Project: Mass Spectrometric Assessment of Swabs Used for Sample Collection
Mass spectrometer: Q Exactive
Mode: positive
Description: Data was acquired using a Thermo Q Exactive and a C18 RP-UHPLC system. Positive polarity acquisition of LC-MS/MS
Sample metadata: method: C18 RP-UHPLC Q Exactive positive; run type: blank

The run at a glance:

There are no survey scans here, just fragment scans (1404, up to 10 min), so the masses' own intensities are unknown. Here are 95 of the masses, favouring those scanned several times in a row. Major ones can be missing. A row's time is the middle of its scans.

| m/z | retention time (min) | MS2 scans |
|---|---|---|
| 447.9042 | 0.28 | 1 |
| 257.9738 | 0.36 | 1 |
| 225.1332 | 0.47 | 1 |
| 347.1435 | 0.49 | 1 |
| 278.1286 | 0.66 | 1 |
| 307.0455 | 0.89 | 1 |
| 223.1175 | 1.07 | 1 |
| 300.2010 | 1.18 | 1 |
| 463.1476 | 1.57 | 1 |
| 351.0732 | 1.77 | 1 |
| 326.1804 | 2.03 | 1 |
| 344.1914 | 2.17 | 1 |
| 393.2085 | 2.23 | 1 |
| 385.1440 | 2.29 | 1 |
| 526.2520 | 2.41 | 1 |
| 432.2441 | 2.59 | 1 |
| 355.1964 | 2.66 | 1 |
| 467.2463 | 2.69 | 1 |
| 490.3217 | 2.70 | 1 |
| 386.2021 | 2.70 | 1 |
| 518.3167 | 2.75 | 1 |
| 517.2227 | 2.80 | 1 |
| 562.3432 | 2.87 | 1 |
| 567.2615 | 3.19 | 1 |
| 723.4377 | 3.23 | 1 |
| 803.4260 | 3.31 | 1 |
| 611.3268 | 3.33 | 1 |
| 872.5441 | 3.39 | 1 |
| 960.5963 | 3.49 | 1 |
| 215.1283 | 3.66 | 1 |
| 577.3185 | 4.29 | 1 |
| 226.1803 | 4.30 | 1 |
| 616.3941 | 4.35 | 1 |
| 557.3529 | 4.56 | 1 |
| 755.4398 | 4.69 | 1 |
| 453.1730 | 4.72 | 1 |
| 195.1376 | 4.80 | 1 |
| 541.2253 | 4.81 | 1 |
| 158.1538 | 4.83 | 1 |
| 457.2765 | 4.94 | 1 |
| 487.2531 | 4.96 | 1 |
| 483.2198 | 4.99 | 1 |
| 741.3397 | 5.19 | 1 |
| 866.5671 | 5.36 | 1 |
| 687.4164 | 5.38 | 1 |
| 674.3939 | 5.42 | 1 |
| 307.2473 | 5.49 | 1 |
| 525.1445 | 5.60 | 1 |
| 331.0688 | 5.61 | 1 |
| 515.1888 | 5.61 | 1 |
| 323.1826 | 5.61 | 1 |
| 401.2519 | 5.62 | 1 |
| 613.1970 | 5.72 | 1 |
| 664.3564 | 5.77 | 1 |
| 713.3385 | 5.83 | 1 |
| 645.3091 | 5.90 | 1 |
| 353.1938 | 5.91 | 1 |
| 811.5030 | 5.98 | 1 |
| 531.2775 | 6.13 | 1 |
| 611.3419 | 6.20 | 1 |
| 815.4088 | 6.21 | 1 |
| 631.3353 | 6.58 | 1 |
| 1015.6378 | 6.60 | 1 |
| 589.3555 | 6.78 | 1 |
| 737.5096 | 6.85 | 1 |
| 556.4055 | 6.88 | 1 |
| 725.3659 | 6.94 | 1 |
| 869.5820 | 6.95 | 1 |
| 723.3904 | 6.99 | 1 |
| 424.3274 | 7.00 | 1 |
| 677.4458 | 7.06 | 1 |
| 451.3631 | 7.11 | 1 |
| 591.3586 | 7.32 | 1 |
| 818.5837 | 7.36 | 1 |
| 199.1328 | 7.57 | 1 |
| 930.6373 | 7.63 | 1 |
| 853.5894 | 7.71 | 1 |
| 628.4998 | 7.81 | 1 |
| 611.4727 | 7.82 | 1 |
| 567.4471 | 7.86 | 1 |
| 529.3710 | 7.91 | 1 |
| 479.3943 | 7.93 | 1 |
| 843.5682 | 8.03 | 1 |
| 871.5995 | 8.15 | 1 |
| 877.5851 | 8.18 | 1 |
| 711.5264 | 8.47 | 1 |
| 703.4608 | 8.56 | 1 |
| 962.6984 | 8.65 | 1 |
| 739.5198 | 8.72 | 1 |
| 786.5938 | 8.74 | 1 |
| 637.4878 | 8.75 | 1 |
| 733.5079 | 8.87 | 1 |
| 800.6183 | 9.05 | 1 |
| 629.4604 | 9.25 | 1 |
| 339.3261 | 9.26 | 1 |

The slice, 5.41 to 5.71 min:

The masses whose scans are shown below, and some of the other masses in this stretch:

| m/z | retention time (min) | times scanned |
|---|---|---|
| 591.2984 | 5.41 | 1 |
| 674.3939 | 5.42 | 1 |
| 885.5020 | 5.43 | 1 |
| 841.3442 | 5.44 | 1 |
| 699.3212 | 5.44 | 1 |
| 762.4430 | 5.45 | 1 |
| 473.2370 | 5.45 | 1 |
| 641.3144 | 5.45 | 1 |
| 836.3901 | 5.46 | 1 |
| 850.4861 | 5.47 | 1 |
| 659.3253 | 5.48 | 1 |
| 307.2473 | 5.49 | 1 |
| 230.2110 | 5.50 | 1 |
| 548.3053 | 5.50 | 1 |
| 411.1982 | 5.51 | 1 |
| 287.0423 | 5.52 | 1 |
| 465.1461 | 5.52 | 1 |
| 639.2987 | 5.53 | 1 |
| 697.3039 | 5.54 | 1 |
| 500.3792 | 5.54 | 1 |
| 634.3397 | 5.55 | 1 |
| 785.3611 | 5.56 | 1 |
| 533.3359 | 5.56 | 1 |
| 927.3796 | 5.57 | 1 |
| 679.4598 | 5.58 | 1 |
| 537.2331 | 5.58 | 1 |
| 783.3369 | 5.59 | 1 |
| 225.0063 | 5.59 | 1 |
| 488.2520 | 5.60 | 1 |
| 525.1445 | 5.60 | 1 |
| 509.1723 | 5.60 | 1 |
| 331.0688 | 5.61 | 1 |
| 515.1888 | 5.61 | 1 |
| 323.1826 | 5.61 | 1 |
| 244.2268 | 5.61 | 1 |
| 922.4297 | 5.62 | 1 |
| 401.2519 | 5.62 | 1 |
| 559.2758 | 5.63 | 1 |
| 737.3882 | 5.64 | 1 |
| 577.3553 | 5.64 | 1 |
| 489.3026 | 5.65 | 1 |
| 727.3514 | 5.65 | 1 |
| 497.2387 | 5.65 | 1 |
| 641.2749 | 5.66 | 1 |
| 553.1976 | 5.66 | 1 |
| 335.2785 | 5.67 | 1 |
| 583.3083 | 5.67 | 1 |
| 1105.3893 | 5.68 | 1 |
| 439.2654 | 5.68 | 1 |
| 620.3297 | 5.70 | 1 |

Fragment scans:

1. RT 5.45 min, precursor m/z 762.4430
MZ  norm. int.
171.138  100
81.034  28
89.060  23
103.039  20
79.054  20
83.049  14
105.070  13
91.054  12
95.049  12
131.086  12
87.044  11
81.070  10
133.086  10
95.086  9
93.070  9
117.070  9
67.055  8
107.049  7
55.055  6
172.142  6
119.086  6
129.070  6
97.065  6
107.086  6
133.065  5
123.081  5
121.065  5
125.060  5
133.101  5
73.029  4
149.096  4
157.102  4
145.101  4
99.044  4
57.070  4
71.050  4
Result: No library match. No confident formula. By mass alone: 171.138 C10H19O2+, 131.086 C10H11+, 129.070 C10H9+, 123.081 C8H11O+, 119.086 C9H11+, 117.070 C9H9+, 107.086 C8H11+, 107.049 C7H7O+, 105.070 C8H9+, 103.039 C4H7O3+, 97.065 C6H9O+, 95.086 C7H11+, 95.049 C6H7O+, 93.070 C7H9+, 91.054 C7H7+, 89.060 C4H9O2+, 87.044 C4H7O2+, 83.049 C5H7O+, 81.070 C6H9+, 81.034 C5H5O+, 79.054 C6H7+, 67.055 C5H7+, 55.055 C4H7+. Possible markers: 89.060 (polyethylene glycol unit).

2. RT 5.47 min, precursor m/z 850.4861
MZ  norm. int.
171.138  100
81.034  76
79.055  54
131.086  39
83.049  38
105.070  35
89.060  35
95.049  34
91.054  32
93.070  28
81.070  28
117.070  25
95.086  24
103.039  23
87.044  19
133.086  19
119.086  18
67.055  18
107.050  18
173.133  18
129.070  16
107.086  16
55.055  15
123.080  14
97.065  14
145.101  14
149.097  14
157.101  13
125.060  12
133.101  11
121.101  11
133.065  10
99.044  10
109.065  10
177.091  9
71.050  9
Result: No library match. No confident formula. By mass alone: 173.133 C13H17+, 171.138 C10H19O2+, 157.101 C12H13+, 149.097 C10H13O+, 145.101 C11H13+, 131.086 C10H11+, 129.070 C10H9+, 125.060 C7H9O2+, 121.101 C9H13+, 119.086 C9H11+, 117.070 C9H9+, 109.065 C7H9O+, 107.086 C8H11+, 107.050 C7H7O+, 105.070 C8H9+, 103.039 C4H7O3+, 99.044 C5H7O2+, 97.065 C6H9O+, 95.086 C7H11+, 95.049 C6H7O+, 93.070 C7H9+, 91.054 C7H7+, 89.060 C4H9O2+, 87.044 C4H7O2+, 83.049 C5H7O+, 81.070 C6H9+, 81.034 C5H5O+, 79.055 C6H7+, 71.050 C4H7O+, 67.055 C5H7+, 55.055 C4H7+. Possible markers: 91.054 (benzyl or tropylium), 89.060 (polyethylene glycol unit).

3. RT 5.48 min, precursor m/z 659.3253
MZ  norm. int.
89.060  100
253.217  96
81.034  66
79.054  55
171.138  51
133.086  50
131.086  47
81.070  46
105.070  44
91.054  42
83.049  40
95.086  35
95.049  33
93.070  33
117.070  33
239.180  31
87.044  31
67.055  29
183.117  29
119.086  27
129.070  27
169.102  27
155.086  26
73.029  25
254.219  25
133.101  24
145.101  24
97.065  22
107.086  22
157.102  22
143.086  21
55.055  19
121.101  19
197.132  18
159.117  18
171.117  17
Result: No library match. Formula candidates: C32H51O14+ 0.30. By mass alone: 171.138 C10H19O2+, 171.117 C13H15+, 169.102 C13H13+, 159.117 C12H15+, 157.102 C12H13+, 155.086 C12H11+, 145.101 C11H13+, 143.086 C11H11+, 131.086 C10H11+, 129.070 C10H9+, 121.101 C9H13+, 119.086 C9H11+, 117.070 C9H9+, 107.086 C8H11+, 105.070 C8H9+, 97.065 C6H9O+, 95.086 C7H11+, 95.049 C6H7O+, 93.070 C7H9+, 91.054 C7H7+, 89.060 C4H9O2+, 87.044 C4H7O2+, 83.049 C5H7O+, 81.070 C6H9+, 81.034 C5H5O+, 79.054 C6H7+, 73.029 C3H5O2+, 67.055 C5H7+, 55.055 C4H7+. Possible markers: 91.054 (benzyl or tropylium), 89.060 (polyethylene glycol unit).

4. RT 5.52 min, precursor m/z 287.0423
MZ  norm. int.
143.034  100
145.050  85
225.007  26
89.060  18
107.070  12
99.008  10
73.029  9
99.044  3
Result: Likely formula C8H14O9S ([M+H]+, ion C8H15O9S+). Confidence 0.71.
Chance of each structure for C8H14O9S [M+H]+:
0.34 4-[2-(2-hydroxyethoxy)ethoxy]-4-oxo-3-sulfobutanoic acid, O=C(O)CC(C(=O)OCCOCCO)S(=O)(=O)O
0.22 4-[2-(2-hydroxyethoxy)ethoxy]-4-oxo-2-sulfobutanoic acid, O=C(CC(C(=O)O)S(=O)(=O)O)OCCOCCO
0.44 none of these
Assigned peaks:
m/z 73.029 C3H5O2+
m/z 89.060 C4H9O2+ (C4H6O7S lost)
m/z 99.008 C4H3O3+
m/z 107.070 C4H11O3+ (C4H4O6S lost)
m/z 143.034 C6H7O4+
m/z 145.050 C6H9O4+ (C2H6O5S lost)
m/z 225.007 C6H9O7S+ (C2H6O2 lost)

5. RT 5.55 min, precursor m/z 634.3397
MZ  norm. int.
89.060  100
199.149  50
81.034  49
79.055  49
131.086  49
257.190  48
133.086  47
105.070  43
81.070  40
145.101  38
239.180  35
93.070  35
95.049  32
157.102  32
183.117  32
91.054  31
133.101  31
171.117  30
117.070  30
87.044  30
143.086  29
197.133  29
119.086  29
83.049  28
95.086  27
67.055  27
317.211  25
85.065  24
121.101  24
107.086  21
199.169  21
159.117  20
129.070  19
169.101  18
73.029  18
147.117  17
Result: Likely formula C30H48O13 ([M+NH4]+, ion C30H52NO13+). A better scan would help confirm this. Confidence 0.87.
Assigned peaks:
m/z 67.055 C5H7+
m/z 73.029 C3H5O2+
m/z 79.055 C6H7+
m/z 81.034 C5H5O+
m/z 81.070 C6H9+
m/z 83.049 C5H7O+
m/z 85.065 C5H9O+
m/z 87.044 C4H7O2+
m/z 89.060 C4H9O2+
m/z 91.054 C7H7+
m/z 93.070 C7H9+
m/z 95.049 C6H7O+
m/z 95.086 C7H11+
m/z 105.070 C8H9+
m/z 107.086 C8H11+
m/z 117.070 C9H9+
m/z 119.086 C9H11+
m/z 121.101 C9H13+
m/z 129.070 C10H9+
m/z 131.086 C10H11+
m/z 143.086 C11H11+
m/z 145.101 C11H13+
m/z 147.117 C11H15+
m/z 157.102 C12H13+
m/z 159.117 C12H15+
m/z 169.101 C13H13+
m/z 171.117 C13H15+
m/z 183.117 C14H15+
m/z 197.133 C15H17+
m/z 199.149 C15H19+
m/z 199.169 C12H23O2+
m/z 239.180 C18H23+
m/z 257.190 C18H25O+
m/z 317.211 C20H29O3+

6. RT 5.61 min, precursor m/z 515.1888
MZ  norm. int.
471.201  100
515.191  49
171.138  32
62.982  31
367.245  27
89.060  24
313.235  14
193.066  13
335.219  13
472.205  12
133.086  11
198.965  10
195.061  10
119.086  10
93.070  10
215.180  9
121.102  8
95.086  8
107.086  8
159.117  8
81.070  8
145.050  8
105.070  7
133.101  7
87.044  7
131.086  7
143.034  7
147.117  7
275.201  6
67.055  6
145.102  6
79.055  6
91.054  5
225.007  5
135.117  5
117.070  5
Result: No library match. No confident formula. Precursor loses CO2 to 471.201. By mass alone: 171.138 C10H19O2+, 159.117 C12H15+, 147.117 C11H15+, 145.102 C11H13+, 143.034 C6H7O4+, 131.086 C10H11+, 121.102 C9H13+, 119.086 C9H11+, 107.086 C8H11+, 105.070 C8H9+, 95.086 C7H11+, 93.070 C7H9+, 91.054 C7H7+, 89.060 C4H9O2+, 87.044 C4H7O2+, 81.070 C6H9+, 79.055 C6H7+, 67.055 C5H7+. Possible markers: 89.060 (polyethylene glycol unit).

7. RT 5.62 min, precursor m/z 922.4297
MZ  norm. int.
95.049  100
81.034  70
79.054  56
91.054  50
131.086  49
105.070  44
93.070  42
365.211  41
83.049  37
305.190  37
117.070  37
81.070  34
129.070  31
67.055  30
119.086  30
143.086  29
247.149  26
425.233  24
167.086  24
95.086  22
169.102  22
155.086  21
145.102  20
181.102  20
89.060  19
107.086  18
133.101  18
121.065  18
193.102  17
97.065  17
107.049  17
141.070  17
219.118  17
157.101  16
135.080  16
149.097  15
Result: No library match. No confident formula. By mass alone: 169.102 C13H13+, 157.101 C12H13+, 155.086 C12H11+, 149.097 C10H13O+, 145.102 C11H13+, 143.086 C11H11+, 141.070 C11H9+, 135.080 C9H11O+, 131.086 C10H11+, 129.070 C10H9+, 121.065 C8H9O+, 119.086 C9H11+, 117.070 C9H9+, 107.086 C8H11+, 107.049 C7H7O+, 105.070 C8H9+, 97.065 C6H9O+, 95.086 C7H11+, 95.049 C6H7O+, 93.070 C7H9+, 91.054 C7H7+, 89.060 C4H9O2+, 83.049 C5H7O+, 81.070 C6H9+, 81.034 C5H5O+, 79.054 C6H7+, 67.055 C5H7+. Possible markers: 91.054 (benzyl or tropylium), 89.060 (polyethylene glycol unit).

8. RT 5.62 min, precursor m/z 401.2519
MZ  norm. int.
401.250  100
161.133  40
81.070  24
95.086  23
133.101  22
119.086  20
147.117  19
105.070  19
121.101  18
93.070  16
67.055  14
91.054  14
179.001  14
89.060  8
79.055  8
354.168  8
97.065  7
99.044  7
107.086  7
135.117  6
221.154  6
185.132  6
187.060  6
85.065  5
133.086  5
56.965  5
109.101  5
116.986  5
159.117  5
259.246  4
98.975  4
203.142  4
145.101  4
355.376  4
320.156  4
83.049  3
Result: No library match. Formula candidates: C21H37O7+ 0.35. By mass alone: 161.133 C12H17+, 159.117 C12H15+, 147.117 C11H15+, 145.101 C11H13+, 135.117 C10H15+, 121.101 C9H13+, 119.086 C9H11+, 109.101 C8H13+, 107.086 C8H11+, 105.070 C8H9+, 99.044 C5H7O2+, 97.065 C6H9O+, 95.086 C7H11+, 93.070 C7H9+, 91.054 C7H7+, 89.060 C4H9O2+, 85.065 C5H9O+, 83.049 C5H7O+, 81.070 C6H9+, 79.055 C6H7+, 67.055 C5H7+. Possible markers: 91.054 (benzyl or tropylium), 89.060 (polyethylene glycol unit).

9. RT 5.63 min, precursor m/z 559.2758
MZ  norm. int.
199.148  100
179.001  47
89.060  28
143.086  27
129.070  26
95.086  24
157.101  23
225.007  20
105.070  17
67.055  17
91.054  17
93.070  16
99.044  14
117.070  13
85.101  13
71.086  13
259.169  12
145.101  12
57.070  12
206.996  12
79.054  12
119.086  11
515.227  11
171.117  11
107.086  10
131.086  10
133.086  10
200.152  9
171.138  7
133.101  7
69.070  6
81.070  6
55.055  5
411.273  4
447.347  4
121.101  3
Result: Ion formula probably C27H43O12+. Confidence 0.70.
Assigned peaks:
m/z 55.055 C4H7+
m/z 57.070 C4H9+
m/z 67.055 C5H7+
m/z 69.070 C5H9+
m/z 71.086 C5H11+
m/z 79.054 C6H7+
m/z 81.070 C6H9+
m/z 85.101 C6H13+
m/z 89.060 C4H9O2+
m/z 91.054 C7H7+
m/z 93.070 C7H9+
m/z 95.086 C7H11+
m/z 99.044 C5H7O2+
m/z 105.070 C8H9+
m/z 107.086 C8H11+
m/z 117.070 C9H9+
m/z 119.086 C9H11+
m/z 129.070 C10H9+
m/z 131.086 C10H11+
m/z 143.086 C11H11+
m/z 145.101 C11H13+
m/z 157.101 C12H13+
m/z 171.117 C13H15+
m/z 171.138 C10H19O2+
m/z 199.148 C15H19+
m/z 259.169 C17H23O2+
m/z 411.273 C23H39O6+ (C4H4O6 lost)

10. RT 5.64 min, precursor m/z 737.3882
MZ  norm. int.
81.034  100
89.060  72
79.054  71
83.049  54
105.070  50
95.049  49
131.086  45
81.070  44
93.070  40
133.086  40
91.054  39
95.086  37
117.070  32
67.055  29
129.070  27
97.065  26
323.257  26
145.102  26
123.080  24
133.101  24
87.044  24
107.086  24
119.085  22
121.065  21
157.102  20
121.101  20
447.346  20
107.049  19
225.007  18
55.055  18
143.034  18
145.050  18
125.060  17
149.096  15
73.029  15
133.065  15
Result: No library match. Formula candidates: C42H57O11+ 0.62. If right, neutral C42H56O11, [M+H]+. Assuming C42H57O11+: peaks explained: 447.346 C28H47O4+, 157.102 C12H13+, 149.096 C10H13O+, 145.102 C11H13+, 145.050 C6H9O4+, 143.034 C6H7O4+, 133.065 C9H9O+, 131.086 C10H11+, 129.070 C10H9+, 125.060 C7H9O2+, 123.080 C8H11O+, 121.101 C9H13+, 121.065 C8H9O+, 119.085 C9H11+, 117.070 C9H9+, 107.086 C8H11+, 107.049 C7H7O+, 105.070 C8H9+, 97.065 C6H9O+, 95.086 C7H11+, 95.049 C6H7O+, 93.070 C7H9+, 91.054 C7H7+, 87.044 C4H7O2+, 83.049 C5H7O+, 81.070 C6H9+, 81.034 C5H5O+, 79.054 C6H7+, 73.029 C3H5O2+, 67.055 C5H7+, 55.055 C4H7+.

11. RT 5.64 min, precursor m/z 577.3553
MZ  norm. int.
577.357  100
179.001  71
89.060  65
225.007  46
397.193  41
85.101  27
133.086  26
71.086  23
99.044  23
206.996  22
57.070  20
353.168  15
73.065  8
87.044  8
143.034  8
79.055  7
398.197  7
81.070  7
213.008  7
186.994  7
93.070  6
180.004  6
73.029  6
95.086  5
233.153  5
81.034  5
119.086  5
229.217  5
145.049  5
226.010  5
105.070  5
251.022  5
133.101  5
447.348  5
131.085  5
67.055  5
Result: The ion is C27H54NaO11+. This ion alone may not settle the call. Confidence 0.92.
Assigned peaks:
m/z 57.070 C4H9+
m/z 67.055 C5H7+
m/z 71.086 C5H11+
m/z 73.029 C3H5O2+
m/z 73.065 C4H9O+
m/z 79.055 C6H7+
m/z 81.034 C5H5O+
m/z 81.070 C6H9+
m/z 85.101 C6H13+
m/z 87.044 C4H7O2+
m/z 89.060 C4H9O2+
m/z 93.070 C7H9+
m/z 95.086 C7H11+
m/z 99.044 C5H7O2+
m/z 105.070 C8H9+
m/z 119.086 C9H11+
m/z 131.085 C10H11+
m/z 143.034 C6H7O4+
m/z 145.049 C6H9O4+
m/z 229.217 C14H29O2+
m/z 233.153 C15H21O2+
m/z 577.357 C27H54NaO11+ (precursor)

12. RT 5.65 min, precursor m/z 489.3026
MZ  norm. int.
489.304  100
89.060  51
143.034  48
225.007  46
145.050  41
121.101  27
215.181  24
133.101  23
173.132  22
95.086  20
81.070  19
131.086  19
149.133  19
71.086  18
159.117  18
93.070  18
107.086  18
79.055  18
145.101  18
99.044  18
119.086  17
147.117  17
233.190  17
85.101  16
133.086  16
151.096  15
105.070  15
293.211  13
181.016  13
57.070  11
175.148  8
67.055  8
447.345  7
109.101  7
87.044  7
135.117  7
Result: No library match. No confident formula. By mass alone: 173.132 C13H17+, 159.117 C12H15+, 149.133 C11H17+, 147.117 C11H15+, 145.101 C11H13+, 135.117 C10H15+, 131.086 C10H11+, 121.101 C9H13+, 119.086 C9H11+, 109.101 C8H13+, 107.086 C8H11+, 105.070 C8H9+, 99.044 C5H7O2+, 95.086 C7H11+, 93.070 C7H9+, 89.060 C4H9O2+, 87.044 C4H7O2+, 85.101 C6H13+, 81.070 C6H9+, 79.055 C6H7+, 71.086 C5H11+, 67.055 C5H7+, 57.070 C4H9+. Possible markers: 89.060 (polyethylene glycol unit).

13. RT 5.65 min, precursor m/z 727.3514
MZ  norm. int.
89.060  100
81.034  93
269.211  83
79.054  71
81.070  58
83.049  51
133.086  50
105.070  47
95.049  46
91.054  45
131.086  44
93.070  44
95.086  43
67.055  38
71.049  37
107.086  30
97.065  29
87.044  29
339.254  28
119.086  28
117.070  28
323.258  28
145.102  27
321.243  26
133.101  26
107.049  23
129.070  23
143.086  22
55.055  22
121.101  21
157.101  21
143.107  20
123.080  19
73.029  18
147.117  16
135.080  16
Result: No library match. Formula candidates: C36H55O15+ 0.27; C34H56NaO15+ 0.08. By mass alone: 157.101 C12H13+, 147.117 C11H15+, 145.102 C11H13+, 143.107 C8H15O2+, 143.086 C11H11+, 131.086 C10H11+, 129.070 C10H9+, 121.101 C9H13+, 119.086 C9H11+, 117.070 C9H9+, 107.086 C8H11+, 107.049 C7H7O+, 105.070 C8H9+, 97.065 C6H9O+, 95.086 C7H11+, 95.049 C6H7O+, 93.070 C7H9+, 91.054 C7H7+, 89.060 C4H9O2+, 87.044 C4H7O2+, 83.049 C5H7O+, 81.070 C6H9+, 81.034 C5H5O+, 79.054 C6H7+, 73.029 C3H5O2+, 71.049 C4H7O+, 67.055 C5H7+, 55.055 C4H7+. Possible markers: 91.054 (benzyl or tropylium), 89.060 (polyethylene glycol unit).

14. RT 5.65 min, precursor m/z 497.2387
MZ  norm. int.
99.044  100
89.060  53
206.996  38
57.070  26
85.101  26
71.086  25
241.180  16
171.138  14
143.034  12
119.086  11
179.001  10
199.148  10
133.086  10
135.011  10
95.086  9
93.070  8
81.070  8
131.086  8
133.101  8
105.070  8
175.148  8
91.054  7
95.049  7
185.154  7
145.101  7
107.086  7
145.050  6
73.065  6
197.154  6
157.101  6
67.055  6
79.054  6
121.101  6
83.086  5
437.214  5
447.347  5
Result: Ion formula probably C22H41O10S+. This ion alone may not settle the call. Confidence 0.61.
Assigned peaks:
m/z 57.070 C4H9+
m/z 67.055 C5H7+
m/z 71.086 C5H11+
m/z 73.065 C4H9O+
m/z 79.054 C6H7+
m/z 81.070 C6H9+
m/z 83.086 C6H11+
m/z 85.101 C6H13+
m/z 89.060 C4H9O2+
m/z 91.054 C7H7+
m/z 93.070 C7H9+
m/z 95.049 C6H7O+
m/z 95.086 C7H11+
m/z 99.044 C5H7O2+
m/z 105.070 C8H9+
m/z 107.086 C8H11+
m/z 119.086 C9H11+
m/z 121.101 C9H13+
m/z 131.086 C10H11+
m/z 135.011 C4H7O3S+
m/z 143.034 C6H7O4+
m/z 145.050 C6H9O4+
m/z 145.101 C11H13+
m/z 157.101 C12H13+
m/z 171.138 C10H19O2+
m/z 175.148 C13H19+
m/z 179.001 C5H7O5S+
m/z 185.154 C11H21O2+
m/z 197.154 C12H21O2+
m/z 199.148 C15H19+
m/z 206.996 C6H7O6S+
m/z 241.180 C14H25O3+

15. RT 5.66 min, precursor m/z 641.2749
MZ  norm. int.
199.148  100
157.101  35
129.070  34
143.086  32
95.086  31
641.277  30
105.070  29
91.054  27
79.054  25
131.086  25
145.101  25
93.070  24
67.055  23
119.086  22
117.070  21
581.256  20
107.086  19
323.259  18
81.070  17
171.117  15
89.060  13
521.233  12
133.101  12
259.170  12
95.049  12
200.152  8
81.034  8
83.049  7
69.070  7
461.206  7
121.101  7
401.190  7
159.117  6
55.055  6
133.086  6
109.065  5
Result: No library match. Formula candidates: C38H41O9+ 0.49; C26H45N2O16+ 0.32. Precursor loses C2H4O2 to 581.256. By mass alone: 171.117 C13H15+, 159.117 C12H15+, 157.101 C12H13+, 145.101 C11H13+, 143.086 C11H11+, 131.086 C10H11+, 129.070 C10H9+, 121.101 C9H13+, 119.086 C9H11+, 117.070 C9H9+, 109.065 C7H9O+, 107.086 C8H11+, 105.070 C8H9+, 95.086 C7H11+, 95.049 C6H7O+, 93.070 C7H9+, 91.054 C7H7+, 89.060 C4H9O2+, 83.049 C5H7O+, 81.070 C6H9+, 81.034 C5H5O+, 79.054 C6H7+, 69.070 C5H9+, 67.055 C5H7+, 55.055 C4H7+. Possible markers: 91.054 (benzyl or tropylium).

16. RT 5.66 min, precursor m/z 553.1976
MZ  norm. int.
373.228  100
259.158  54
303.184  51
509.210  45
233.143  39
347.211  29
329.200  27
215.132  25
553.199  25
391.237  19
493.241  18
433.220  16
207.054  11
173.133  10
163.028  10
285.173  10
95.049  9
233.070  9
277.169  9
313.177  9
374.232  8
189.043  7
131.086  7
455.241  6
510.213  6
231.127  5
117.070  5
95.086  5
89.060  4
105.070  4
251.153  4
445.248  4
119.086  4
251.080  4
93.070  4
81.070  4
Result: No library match. No confident formula. Precursor loses CO2 to 509.210. By mass alone: 173.133 C13H17+, 131.086 C10H11+, 95.049 C6H7O+.

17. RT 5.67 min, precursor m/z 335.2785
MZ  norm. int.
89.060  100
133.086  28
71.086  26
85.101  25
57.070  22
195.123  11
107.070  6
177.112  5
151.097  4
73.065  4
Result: [M+H]+ of C18H38O5; a weak lead is 2-[2-[2-(2-decoxyethoxy)ethoxy]ethoxy]ethanol, CCCCCCCCCCOCCOCCOCCOCCO or something close to it. Confidence 0.70. Likely class: Organooxygen compounds.
Assigned peaks:
m/z 57.070 C4H9+
m/z 71.086 C5H11+
m/z 85.101 C6H13+
m/z 107.070 C4H11O3+
m/z 195.123 C8H19O5+ (C10H20 lost)

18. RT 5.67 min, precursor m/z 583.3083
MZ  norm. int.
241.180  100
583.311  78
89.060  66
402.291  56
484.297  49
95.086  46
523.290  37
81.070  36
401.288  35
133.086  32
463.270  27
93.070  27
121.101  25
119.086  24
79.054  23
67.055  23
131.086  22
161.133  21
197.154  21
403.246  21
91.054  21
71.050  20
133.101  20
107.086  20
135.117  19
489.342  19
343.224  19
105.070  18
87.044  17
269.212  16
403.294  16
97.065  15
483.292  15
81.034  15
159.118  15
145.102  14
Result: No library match. No confident formula. Precursor loses C2H4O2 to 523.290, C6H12O6 to 403.246. By mass alone: 161.133 C12H17+, 159.118 C12H15+, 145.102 C11H13+, 135.117 C10H15+, 131.086 C10H11+, 121.101 C9H13+, 119.086 C9H11+, 107.086 C8H11+, 105.070 C8H9+, 97.065 C6H9O+, 95.086 C7H11+, 93.070 C7H9+, 91.054 C7H7+, 89.060 C4H9O2+, 87.044 C4H7O2+, 81.070 C6H9+, 81.034 C5H5O+, 79.054 C6H7+, 71.050 C4H7O+, 67.055 C5H7+. Possible markers: 91.054 (benzyl or tropylium), 89.060 (polyethylene glycol unit).

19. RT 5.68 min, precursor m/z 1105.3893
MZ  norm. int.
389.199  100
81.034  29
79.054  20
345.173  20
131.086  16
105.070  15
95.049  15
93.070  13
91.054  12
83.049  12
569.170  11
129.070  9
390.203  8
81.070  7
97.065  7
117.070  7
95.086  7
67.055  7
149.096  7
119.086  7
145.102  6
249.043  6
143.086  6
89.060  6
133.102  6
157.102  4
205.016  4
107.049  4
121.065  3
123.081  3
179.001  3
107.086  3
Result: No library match. No confident formula. By mass alone: 149.096 C10H13O+, 145.102 C11H13+, 143.086 C11H11+, 131.086 C10H11+, 129.070 C10H9+, 119.086 C9H11+, 117.070 C9H9+, 105.070 C8H9+, 97.065 C6H9O+, 95.086 C7H11+, 95.049 C6H7O+, 93.070 C7H9+, 91.054 C7H7+, 89.060 C4H9O2+, 83.049 C5H7O+, 81.070 C6H9+, 81.034 C5H5O+, 79.054 C6H7+, 67.055 C5H7+.

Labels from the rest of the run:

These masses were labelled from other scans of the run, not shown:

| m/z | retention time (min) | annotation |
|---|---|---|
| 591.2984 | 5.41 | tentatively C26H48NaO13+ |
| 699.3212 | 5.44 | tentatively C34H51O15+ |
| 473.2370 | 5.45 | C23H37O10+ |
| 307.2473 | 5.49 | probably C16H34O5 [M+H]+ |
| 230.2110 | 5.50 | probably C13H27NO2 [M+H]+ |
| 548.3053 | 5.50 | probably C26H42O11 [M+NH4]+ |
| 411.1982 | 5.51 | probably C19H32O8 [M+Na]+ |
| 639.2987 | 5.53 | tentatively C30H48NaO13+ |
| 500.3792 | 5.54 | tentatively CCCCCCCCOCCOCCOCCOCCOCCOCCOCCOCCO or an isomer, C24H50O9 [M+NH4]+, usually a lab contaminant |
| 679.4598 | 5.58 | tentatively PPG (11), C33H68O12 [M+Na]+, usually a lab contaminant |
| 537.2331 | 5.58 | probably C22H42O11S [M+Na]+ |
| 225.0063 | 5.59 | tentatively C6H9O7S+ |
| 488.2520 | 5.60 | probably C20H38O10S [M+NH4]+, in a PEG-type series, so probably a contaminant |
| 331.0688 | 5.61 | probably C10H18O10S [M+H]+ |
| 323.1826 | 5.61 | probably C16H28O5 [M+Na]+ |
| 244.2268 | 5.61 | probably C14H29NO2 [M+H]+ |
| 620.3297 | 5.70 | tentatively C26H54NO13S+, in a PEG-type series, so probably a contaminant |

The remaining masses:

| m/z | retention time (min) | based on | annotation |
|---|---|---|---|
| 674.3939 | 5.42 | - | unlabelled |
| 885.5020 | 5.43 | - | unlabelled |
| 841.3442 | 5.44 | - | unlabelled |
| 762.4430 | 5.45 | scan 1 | unlabelled |
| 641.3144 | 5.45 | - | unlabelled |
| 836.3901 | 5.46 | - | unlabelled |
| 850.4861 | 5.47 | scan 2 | unlabelled |
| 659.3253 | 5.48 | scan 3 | unlabelled |
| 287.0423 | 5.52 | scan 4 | probably C8H14O9S [M+H]+ |
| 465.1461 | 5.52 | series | probably a PEG-type polymer or detergent, in a series with steps of C2H4O |
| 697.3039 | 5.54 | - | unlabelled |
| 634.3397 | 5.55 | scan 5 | probably C30H48O13 [M+NH4]+ |
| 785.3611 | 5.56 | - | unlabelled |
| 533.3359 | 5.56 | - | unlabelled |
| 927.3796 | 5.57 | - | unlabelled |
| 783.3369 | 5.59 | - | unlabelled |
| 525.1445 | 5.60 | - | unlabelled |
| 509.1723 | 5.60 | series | probably a PEG-type polymer or detergent, in a series with steps of C2H4O |
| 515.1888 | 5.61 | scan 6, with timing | probably [M+2Na-H]+ of the molecule that gives 488.2520 (C20H38O10S), in a PEG-type series, so probably a contaminant |
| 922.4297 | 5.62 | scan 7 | unlabelled |
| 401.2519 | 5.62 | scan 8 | unlabelled |
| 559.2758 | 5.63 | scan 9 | tentatively C27H43O12+ |
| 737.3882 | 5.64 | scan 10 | unlabelled |
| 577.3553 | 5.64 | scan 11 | probably C27H54NaO11+ |
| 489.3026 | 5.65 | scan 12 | unlabelled |
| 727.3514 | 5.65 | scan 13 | unlabelled |
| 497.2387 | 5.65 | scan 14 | tentatively C22H41O10S+ |
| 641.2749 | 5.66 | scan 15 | unlabelled |
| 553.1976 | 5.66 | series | probably a PEG-type polymer or detergent, in a series with steps of C2H4O |
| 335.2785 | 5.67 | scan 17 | tentatively 2-[2-[2-(2-decoxyethoxy)ethoxy]ethoxy]ethanol or an isomer, C18H38O5 [M+H]+, usually a lab contaminant |
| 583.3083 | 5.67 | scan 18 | unlabelled |
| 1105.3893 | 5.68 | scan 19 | unlabelled |
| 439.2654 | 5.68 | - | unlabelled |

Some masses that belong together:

- At 5.60 min, 2 masses probably come from one molecule, C20H38O10S, in a PEG-type series, so probably a contaminant: 488.2520 [M+NH4]+ and 515.1888 [M+2Na-H]+.